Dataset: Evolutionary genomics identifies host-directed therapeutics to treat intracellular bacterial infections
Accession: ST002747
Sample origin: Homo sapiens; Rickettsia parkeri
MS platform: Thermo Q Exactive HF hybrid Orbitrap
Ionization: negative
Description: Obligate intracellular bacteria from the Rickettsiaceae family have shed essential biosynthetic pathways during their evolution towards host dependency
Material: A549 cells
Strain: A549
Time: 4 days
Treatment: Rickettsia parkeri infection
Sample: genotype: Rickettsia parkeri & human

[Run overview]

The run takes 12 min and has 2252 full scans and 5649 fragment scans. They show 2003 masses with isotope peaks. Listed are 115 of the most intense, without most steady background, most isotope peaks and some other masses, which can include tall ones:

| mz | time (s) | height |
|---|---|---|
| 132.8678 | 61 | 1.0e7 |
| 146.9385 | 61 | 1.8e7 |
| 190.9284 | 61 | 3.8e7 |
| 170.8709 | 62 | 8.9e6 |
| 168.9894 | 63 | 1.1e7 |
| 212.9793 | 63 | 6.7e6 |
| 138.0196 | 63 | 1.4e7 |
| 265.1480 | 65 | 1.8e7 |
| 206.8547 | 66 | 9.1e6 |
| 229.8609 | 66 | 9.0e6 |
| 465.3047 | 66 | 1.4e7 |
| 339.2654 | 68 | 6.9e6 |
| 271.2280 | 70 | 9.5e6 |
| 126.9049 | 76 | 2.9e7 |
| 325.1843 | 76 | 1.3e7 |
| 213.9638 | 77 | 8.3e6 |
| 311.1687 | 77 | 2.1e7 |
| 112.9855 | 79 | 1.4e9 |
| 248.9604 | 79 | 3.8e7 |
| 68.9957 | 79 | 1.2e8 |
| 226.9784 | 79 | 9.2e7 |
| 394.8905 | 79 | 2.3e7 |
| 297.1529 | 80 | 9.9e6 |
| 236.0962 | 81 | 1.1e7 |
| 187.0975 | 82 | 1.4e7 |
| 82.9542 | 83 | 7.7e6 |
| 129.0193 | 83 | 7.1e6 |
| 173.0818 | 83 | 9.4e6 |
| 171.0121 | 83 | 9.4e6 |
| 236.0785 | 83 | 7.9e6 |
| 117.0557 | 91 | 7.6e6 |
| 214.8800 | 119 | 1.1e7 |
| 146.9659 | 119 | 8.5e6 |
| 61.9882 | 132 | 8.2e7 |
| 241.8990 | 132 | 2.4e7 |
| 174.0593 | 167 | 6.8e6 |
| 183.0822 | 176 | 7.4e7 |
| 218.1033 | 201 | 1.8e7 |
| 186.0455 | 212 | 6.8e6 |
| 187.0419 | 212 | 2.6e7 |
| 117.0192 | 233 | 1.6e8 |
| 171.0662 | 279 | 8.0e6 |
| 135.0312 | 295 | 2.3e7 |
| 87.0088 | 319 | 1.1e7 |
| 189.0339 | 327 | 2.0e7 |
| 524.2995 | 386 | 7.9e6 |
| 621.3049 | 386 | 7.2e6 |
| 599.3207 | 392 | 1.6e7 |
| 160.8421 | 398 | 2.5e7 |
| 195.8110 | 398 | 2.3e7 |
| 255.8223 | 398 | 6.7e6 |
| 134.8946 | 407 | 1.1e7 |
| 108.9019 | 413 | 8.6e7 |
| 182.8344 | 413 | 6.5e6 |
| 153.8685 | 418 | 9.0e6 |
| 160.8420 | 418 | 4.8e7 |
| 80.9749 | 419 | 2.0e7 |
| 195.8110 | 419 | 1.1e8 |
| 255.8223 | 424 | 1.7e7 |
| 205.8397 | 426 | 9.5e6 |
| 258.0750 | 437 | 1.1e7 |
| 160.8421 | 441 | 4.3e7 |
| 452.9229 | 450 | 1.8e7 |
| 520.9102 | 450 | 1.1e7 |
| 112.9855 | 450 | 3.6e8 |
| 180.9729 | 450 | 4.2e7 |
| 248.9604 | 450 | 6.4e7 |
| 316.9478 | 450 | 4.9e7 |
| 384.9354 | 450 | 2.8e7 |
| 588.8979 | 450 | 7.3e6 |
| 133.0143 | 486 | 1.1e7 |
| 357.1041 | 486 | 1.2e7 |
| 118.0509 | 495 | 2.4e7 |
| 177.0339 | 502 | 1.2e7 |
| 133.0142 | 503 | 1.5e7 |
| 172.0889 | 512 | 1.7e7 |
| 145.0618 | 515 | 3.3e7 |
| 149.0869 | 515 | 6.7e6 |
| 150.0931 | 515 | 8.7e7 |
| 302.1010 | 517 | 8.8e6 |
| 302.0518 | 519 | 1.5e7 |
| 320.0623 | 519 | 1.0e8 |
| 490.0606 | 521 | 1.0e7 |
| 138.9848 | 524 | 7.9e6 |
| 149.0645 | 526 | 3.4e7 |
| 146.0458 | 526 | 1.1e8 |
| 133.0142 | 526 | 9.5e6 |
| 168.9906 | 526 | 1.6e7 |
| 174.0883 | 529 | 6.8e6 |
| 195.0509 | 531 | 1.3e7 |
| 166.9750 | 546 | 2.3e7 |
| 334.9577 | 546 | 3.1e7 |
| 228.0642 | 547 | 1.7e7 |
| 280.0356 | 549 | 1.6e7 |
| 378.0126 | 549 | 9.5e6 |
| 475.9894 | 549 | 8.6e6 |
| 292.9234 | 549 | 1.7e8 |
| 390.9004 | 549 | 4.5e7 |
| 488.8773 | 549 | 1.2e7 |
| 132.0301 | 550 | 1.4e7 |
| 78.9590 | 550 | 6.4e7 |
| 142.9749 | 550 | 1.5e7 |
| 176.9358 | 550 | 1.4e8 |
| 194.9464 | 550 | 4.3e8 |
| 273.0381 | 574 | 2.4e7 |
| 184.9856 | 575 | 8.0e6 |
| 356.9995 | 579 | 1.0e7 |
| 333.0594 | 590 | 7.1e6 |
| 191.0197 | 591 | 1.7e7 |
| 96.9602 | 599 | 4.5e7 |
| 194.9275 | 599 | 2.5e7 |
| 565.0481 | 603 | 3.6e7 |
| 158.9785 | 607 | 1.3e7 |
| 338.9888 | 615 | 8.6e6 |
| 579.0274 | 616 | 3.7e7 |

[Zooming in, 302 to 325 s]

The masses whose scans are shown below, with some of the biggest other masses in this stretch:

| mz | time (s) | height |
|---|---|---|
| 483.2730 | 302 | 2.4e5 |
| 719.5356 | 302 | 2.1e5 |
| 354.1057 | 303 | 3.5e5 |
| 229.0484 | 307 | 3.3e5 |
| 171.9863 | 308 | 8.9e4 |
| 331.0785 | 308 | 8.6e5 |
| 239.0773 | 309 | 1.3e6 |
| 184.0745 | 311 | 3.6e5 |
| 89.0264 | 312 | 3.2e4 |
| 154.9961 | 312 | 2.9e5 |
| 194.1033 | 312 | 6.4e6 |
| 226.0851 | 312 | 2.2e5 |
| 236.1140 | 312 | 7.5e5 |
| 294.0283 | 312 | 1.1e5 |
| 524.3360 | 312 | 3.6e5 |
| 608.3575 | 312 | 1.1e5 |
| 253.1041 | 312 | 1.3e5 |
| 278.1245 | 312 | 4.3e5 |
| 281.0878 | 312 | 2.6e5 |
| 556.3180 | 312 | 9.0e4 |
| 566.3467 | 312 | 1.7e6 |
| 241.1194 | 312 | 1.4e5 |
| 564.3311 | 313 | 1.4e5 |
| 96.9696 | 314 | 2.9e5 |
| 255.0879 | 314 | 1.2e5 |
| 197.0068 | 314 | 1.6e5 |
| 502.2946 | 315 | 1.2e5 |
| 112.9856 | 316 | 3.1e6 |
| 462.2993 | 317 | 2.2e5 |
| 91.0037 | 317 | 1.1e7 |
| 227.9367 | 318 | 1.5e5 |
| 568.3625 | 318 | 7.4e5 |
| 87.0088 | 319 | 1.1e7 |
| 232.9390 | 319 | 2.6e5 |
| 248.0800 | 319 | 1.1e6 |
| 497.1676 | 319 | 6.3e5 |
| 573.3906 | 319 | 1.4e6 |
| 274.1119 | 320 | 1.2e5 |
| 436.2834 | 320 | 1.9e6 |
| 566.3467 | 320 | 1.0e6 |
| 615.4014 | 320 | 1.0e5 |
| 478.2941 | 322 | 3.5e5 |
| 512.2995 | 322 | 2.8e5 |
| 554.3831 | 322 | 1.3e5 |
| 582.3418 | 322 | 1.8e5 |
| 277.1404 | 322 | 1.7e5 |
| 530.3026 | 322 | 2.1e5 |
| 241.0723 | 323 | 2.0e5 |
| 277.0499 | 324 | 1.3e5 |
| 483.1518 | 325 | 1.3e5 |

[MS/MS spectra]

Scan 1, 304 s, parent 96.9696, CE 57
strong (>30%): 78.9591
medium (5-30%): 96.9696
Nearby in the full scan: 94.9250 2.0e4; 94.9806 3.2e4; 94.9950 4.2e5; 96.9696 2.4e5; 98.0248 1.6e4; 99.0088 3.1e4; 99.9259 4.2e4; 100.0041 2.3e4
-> Likely inorganic or metal-containing ion.

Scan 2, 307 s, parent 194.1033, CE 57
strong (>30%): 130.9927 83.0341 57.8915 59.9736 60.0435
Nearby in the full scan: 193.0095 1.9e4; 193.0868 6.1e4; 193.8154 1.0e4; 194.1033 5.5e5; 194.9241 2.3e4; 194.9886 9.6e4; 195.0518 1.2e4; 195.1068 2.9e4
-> Ion formula C7H16NO5-; adduct and structure open. Much of the strong signal is not assigned to this ion.

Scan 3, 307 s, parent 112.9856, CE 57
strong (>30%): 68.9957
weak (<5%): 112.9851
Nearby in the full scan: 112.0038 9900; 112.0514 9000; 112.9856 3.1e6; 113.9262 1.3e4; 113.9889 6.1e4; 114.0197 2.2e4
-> Tentatively Trifluoroacetic acid, O=C(O)C(F)(F)F (C2HF3O2, [M-H]-). Class: Carboxylic acids and derivatives. A better scan would help confirm this.
Possible structures for C2HF3O2 [M-H]- (probability):
- Trifluoroacetic acid, O=C(O)C(F)(F)F, p=0.54
- 2,2-difluoro-2-hydroxyacetyl fluoride, O=C(F)C(O)(F)F, p=0.09
- difluoromethyl carbonofluoridate, O=C(F)OC(F)F, p=0.04
- not listed, p=0.33
Peak formulas, by exact mass:
- m/z 112.9851 precursor
- m/z 68.9957 CF3- loss of CO2

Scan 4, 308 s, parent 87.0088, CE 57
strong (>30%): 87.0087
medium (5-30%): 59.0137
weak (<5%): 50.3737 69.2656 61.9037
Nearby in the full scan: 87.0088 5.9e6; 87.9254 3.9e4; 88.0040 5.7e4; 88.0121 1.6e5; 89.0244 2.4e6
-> Ion formula C3H3O3-; adduct and structure open. A better scan would help confirm this.

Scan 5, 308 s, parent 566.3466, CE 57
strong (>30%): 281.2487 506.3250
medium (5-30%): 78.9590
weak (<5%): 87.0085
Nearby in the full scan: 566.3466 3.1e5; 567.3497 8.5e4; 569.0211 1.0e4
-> LPC 18:1, C26H52NO7P, [M+HCOO]-; lysophosphatidylcholine by its class-specific fragments. Double-bond position and branching are not determined.
Peak formulas, by exact mass:
- m/z 506.3250 C25H49NO7P- loss of C2H4O2
- m/z 281.2487 C18H33O2-
- m/z 87.0085 C3H3O3-
- m/z 78.9590 O3P-

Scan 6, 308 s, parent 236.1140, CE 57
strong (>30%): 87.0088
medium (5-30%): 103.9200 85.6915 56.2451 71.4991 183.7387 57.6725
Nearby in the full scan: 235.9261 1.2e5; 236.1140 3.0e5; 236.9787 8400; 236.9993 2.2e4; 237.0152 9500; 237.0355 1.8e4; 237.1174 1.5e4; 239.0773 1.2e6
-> Ion formula C9H18NO6-; adduct and structure open.
Peak formulas, by exact mass:
- m/z 87.0088 C3H3O3-

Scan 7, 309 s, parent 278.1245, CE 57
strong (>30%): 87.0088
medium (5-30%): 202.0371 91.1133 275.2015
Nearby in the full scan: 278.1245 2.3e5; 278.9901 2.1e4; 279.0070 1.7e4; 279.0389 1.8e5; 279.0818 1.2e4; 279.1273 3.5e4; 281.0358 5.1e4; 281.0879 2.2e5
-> Ion formula C11H20NO7-; adduct and structure open.
Peak formulas, by exact mass:
- m/z 87.0088 C3H3O3-

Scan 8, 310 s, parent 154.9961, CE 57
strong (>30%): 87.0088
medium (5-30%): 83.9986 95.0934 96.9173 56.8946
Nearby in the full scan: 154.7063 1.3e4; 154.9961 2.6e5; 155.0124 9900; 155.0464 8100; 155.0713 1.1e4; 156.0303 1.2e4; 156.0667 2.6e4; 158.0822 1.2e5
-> Ion formula probably C4H4NaO5-. This ion alone may not settle the call.
Peak formulas, by exact mass:
- m/z 87.0088 C3H3O3- loss of CHNaO2

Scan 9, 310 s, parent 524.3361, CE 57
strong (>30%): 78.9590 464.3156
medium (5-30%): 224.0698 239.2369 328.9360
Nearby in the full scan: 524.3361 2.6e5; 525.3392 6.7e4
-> C25H51NO8P-; most likely C24H50NO6P as [M+HCOO]-. No structure assigned. Class: Glycerophospholipids.
Peak formulas, by exact mass:
- m/z 464.3156 C23H47NO6P- loss of C2H4O2
- m/z 224.0698 C7H15NO5P-
- m/z 78.9590 O3P-

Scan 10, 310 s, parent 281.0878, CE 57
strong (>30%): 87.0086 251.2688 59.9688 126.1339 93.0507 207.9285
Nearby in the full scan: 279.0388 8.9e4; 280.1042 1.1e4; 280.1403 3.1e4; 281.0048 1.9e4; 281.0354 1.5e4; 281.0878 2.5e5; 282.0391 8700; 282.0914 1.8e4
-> Ion formula probably C10H17O9-. Much of the strong signal is not assigned to this ion.

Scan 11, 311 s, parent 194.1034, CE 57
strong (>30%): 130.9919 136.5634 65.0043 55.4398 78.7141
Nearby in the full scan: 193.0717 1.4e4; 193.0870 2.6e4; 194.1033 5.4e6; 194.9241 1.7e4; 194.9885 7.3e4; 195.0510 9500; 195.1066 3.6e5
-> Ion formula C7H16NO5-; adduct and structure open. A better scan would help confirm this. Much of the strong signal is not assigned to this ion.

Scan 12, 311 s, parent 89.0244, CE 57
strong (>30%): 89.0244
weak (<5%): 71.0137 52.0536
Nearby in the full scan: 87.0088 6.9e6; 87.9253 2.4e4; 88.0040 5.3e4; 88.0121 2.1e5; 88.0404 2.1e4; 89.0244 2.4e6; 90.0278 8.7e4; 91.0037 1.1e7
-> C3H5O3-; most likely C3H6O3 as [M-H]-. No structure assigned.
Possible structures for C3H6O3 [M-H]- (probability):
- Glyceraldehyde, O=CC(O)CO, p=0.14
- Lactic acid, CC(O)C(=O)O, p=0.11
- not listed, p=0.75
Peak formulas, by exact mass:
- m/z 89.0244 precursor
- m/z 71.0137 C3H3O2- loss of H2O

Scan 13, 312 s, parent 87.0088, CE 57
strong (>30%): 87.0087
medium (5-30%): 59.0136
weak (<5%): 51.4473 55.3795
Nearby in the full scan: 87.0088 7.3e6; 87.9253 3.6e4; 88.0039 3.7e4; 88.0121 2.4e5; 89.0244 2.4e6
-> Ion formula C3H3O3-; adduct and structure open. A better scan would help confirm this.

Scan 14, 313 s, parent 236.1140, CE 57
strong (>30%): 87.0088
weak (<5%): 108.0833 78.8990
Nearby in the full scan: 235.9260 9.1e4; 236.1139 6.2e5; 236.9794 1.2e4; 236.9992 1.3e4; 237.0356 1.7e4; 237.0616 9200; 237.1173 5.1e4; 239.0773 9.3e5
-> Ion formula C9H18NO6-; adduct and structure open.
Peak formulas, by exact mass:
- m/z 87.0088 C3H3O3-

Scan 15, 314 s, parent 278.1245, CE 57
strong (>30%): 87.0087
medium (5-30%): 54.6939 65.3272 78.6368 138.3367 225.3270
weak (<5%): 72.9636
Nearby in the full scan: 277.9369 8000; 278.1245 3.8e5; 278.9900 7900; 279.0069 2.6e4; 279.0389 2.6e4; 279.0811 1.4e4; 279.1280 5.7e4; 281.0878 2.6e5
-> Ion formula C11H20NO7-; adduct and structure open. A better scan would help confirm this.
Peak formulas, by exact mass:
- m/z 87.0087 C3H3O3-

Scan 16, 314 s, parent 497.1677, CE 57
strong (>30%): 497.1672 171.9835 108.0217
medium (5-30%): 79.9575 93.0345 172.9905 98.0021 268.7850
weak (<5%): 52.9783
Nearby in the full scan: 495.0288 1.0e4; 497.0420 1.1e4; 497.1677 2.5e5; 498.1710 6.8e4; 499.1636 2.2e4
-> C24H33O7S2-; most likely C24H34O7S2 as [M-H]-. No structure assigned. Class: Benzene and substituted derivatives.
Possible structures for C24H34O7S2 [M-H]- (probability):
- 4-dodecyl-2-(4-sulfophenoxy)benzenesulfonic acid, CCCCCCCCCCCCc1ccc(S(=O)(=O)O)c(Oc2ccc(S(=O)(=O)O)cc2)c1, p=0.22
- 2-dodecyl-4-(4-sulfophenoxy)benzenesulfonic acid, CCCCCCCCCCCCc1cc(Oc2ccc(S(=O)(=O)O)cc2)ccc1S(=O)(=O)O, p=0.07
- 2-dodecyl-6-(4-sulfophenoxy)benzenesulfonic acid, CCCCCCCCCCCCc1cccc(Oc2ccc(S(=O)(=O)O)cc2)c1S(=O)(=O)O, p=0.07
- 2-dodecyl-3-(2-sulfophenoxy)benzenesulfonic acid, CCCCCCCCCCCCc1c(Oc2ccccc2S(=O)(=O)O)cccc1S(=O)(=O)O, p=0.05
- 5-dodecyl-2-(4-sulfophenoxy)benzenesulfonic acid, CCCCCCCCCCCCc1ccc(Oc2ccc(S(=O)(=O)O)cc2)c(S(=O)(=O)O)c1, p=0.04
- not listed, p=0.55
Peak formulas, by exact mass:
- m/z 497.1672 precursor
- m/z 172.9905 C6H5O4S-
- m/z 171.9835 C6H4O4S-•
- m/z 108.0217 C6H4O2-•
- m/z 93.0345 C6H5O-

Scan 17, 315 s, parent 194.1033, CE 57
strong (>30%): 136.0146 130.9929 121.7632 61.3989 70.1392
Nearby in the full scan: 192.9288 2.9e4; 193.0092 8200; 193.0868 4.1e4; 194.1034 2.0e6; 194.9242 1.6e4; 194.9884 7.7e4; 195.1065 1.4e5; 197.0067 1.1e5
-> Ion formula C7H16NO5-; adduct and structure open. A better scan would help confirm this. Much of the strong signal is not assigned to this ion.

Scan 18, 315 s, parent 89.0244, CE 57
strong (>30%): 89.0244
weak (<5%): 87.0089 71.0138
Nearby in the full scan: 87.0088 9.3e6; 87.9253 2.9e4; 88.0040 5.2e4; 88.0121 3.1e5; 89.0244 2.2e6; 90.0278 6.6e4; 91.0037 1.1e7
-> Ion formula C3H5O3-; adduct and structure open. A better scan would help confirm this.

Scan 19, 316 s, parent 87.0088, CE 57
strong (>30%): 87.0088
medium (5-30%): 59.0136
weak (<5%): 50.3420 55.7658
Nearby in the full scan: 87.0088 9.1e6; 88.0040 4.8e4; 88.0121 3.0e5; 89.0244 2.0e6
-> Ion formula C3H3O3-; adduct and structure open. A better scan would help confirm this.

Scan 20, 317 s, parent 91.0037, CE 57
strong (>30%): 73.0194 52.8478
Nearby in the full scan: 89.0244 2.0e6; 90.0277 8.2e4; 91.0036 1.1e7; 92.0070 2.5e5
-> Ion formula probably C2H3O4-. A better scan would help confirm this. Much of the strong signal is not assigned to this ion.

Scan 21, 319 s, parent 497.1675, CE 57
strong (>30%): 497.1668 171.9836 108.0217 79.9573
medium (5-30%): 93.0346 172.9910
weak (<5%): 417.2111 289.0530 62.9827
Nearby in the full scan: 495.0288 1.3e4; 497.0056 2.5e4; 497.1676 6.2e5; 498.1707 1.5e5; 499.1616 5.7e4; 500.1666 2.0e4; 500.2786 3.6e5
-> C24H33O7S2-; most likely C24H34O7S2 as [M-H]-. No structure assigned. Class: Benzene and substituted derivatives.
Possible structures for C24H34O7S2 [M-H]- (probability):
- 4-dodecyl-2-(4-sulfophenoxy)benzenesulfonic acid, CCCCCCCCCCCCc1ccc(S(=O)(=O)O)c(Oc2ccc(S(=O)(=O)O)cc2)c1, p=0.22
- 2-dodecyl-4-(4-sulfophenoxy)benzenesulfonic acid, CCCCCCCCCCCCc1cc(Oc2ccc(S(=O)(=O)O)cc2)ccc1S(=O)(=O)O, p=0.07
- 2-dodecyl-6-(4-sulfophenoxy)benzenesulfonic acid, CCCCCCCCCCCCc1cccc(Oc2ccc(S(=O)(=O)O)cc2)c1S(=O)(=O)O, p=0.07
- 2-dodecyl-3-(2-sulfophenoxy)benzenesulfonic acid, CCCCCCCCCCCCc1c(Oc2ccccc2S(=O)(=O)O)cccc1S(=O)(=O)O, p=0.05
- 5-dodecyl-2-(4-sulfophenoxy)benzenesulfonic acid, CCCCCCCCCCCCc1ccc(Oc2ccc(S(=O)(=O)O)cc2)c(S(=O)(=O)O)c1, p=0.04
- not listed, p=0.55
Peak formulas, by exact mass:
- m/z 497.1668 precursor
- m/z 417.2111 C24H33O4S- loss of SO3
- m/z 289.0530 C15H13O4S-
- m/z 172.9910 C6H5O4S-
- m/z 171.9836 C6H4O4S-•
- m/z 108.0217 C6H4O2-•
- m/z 93.0346 C6H5O-

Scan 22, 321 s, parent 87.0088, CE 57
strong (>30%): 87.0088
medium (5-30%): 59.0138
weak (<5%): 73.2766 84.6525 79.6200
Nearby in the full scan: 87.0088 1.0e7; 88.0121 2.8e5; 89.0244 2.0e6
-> Ion formula C3H3O3-; adduct and structure open. A better scan would help confirm this.

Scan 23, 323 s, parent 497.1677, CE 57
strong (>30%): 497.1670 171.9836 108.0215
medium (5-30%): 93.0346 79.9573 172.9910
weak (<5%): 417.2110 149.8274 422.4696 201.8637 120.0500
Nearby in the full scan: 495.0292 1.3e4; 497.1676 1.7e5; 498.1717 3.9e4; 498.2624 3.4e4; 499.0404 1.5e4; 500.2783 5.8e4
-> C24H33O7S2-; most likely C24H34O7S2 as [M-H]-. No structure assigned. Class: Benzene and substituted derivatives.
Possible structures for C24H34O7S2 [M-H]- (probability):
- 4-dodecyl-2-(4-sulfophenoxy)benzenesulfonic acid, CCCCCCCCCCCCc1ccc(S(=O)(=O)O)c(Oc2ccc(S(=O)(=O)O)cc2)c1, p=0.22
- 2-dodecyl-4-(4-sulfophenoxy)benzenesulfonic acid, CCCCCCCCCCCCc1cc(Oc2ccc(S(=O)(=O)O)cc2)ccc1S(=O)(=O)O, p=0.07
- 2-dodecyl-6-(4-sulfophenoxy)benzenesulfonic acid, CCCCCCCCCCCCc1cccc(Oc2ccc(S(=O)(=O)O)cc2)c1S(=O)(=O)O, p=0.07
- 2-dodecyl-3-(2-sulfophenoxy)benzenesulfonic acid, CCCCCCCCCCCCc1c(Oc2ccccc2S(=O)(=O)O)cccc1S(=O)(=O)O, p=0.05
- 5-dodecyl-2-(4-sulfophenoxy)benzenesulfonic acid, CCCCCCCCCCCCc1ccc(Oc2ccc(S(=O)(=O)O)cc2)c(S(=O)(=O)O)c1, p=0.04
- not listed, p=0.55
Peak formulas, by exact mass:
- m/z 497.1670 precursor
- m/z 417.2110 C24H33O4S- loss of SO3
- m/z 172.9910 C6H5O4S-
- m/z 171.9836 C6H4O4S-•
- m/z 108.0215 C6H4O2-•
- m/z 93.0346 C6H5O-

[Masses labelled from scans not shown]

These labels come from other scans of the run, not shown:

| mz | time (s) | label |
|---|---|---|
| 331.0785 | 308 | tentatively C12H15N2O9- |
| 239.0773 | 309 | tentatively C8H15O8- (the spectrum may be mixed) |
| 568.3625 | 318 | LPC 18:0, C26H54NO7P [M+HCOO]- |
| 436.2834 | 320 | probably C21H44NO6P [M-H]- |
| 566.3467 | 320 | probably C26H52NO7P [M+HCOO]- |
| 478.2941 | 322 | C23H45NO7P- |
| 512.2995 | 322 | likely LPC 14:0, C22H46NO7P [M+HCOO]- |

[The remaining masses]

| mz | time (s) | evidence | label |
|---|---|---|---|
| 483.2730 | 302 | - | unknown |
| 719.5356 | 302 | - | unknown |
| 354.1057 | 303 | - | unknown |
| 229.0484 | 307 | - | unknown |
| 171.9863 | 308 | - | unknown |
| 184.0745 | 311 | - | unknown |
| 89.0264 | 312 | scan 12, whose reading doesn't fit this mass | unknown |
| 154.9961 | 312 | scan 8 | tentatively C4H4NaO5- |
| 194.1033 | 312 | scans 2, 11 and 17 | probably C7H16NO5- (the spectrum may be mixed) |
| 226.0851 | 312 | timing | probably [M+Cl]- of the molecule that gives 236.1140 (C8H17NO4) |
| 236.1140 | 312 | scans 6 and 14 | C9H18NO6-, which with 226.0851 and 253.1041 fits [M+HCOO]- of C8H17NO4 |
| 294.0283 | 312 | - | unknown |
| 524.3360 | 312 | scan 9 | probably C24H50NO6P [M+HCOO]- |
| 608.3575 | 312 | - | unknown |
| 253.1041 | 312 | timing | probably [M+NO3]- of the molecule that gives 236.1140 (C8H17NO4) |
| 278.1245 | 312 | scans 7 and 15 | C11H20NO7- |
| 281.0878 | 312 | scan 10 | tentatively C10H17O9- (the spectrum may be mixed) |
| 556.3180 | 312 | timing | probably [M+Cl]- of the molecule that gives 566.3467 (LPC 18:1) |
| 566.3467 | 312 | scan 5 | LPC 18:1, C26H52NO7P [M+HCOO]- |
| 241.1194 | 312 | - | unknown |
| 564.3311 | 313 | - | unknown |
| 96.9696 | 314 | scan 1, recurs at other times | probably an inorganic or metal-containing ion (perhaps background, or a peak's tail) |
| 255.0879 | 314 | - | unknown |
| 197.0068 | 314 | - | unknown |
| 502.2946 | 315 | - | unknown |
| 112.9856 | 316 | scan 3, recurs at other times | tentatively Trifluoroacetic acid, C2HF3O2 [M-H]-, usually a lab contaminant (perhaps background, or a peak's tail) |
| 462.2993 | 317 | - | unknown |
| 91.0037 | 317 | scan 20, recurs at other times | tentatively C2H3O4- (the spectrum may be mixed) (perhaps background, or a peak's tail) |
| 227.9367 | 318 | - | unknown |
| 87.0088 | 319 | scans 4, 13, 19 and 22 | probably C3H3O3- |
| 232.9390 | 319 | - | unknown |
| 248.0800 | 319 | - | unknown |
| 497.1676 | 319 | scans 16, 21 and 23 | probably C24H34O7S2 [M-H]- |
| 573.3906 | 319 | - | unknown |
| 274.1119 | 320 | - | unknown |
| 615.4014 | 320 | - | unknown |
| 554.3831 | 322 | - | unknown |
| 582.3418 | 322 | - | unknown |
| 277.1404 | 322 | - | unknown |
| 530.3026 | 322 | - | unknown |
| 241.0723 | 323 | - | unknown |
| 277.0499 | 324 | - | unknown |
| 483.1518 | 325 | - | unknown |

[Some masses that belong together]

- At 312 s, 3 masses probably come from one molecule, C8H17NO4: 236.1140 [M+HCOO]-, 226.0851 [M+Cl]- and 253.1041 [M+NO3]-.
- At 312 s, 2 masses probably come from one molecule, LPC 18:1 (C26H52NO7P): 566.3467 [M+HCOO]- and 556.3180 [M+Cl]-.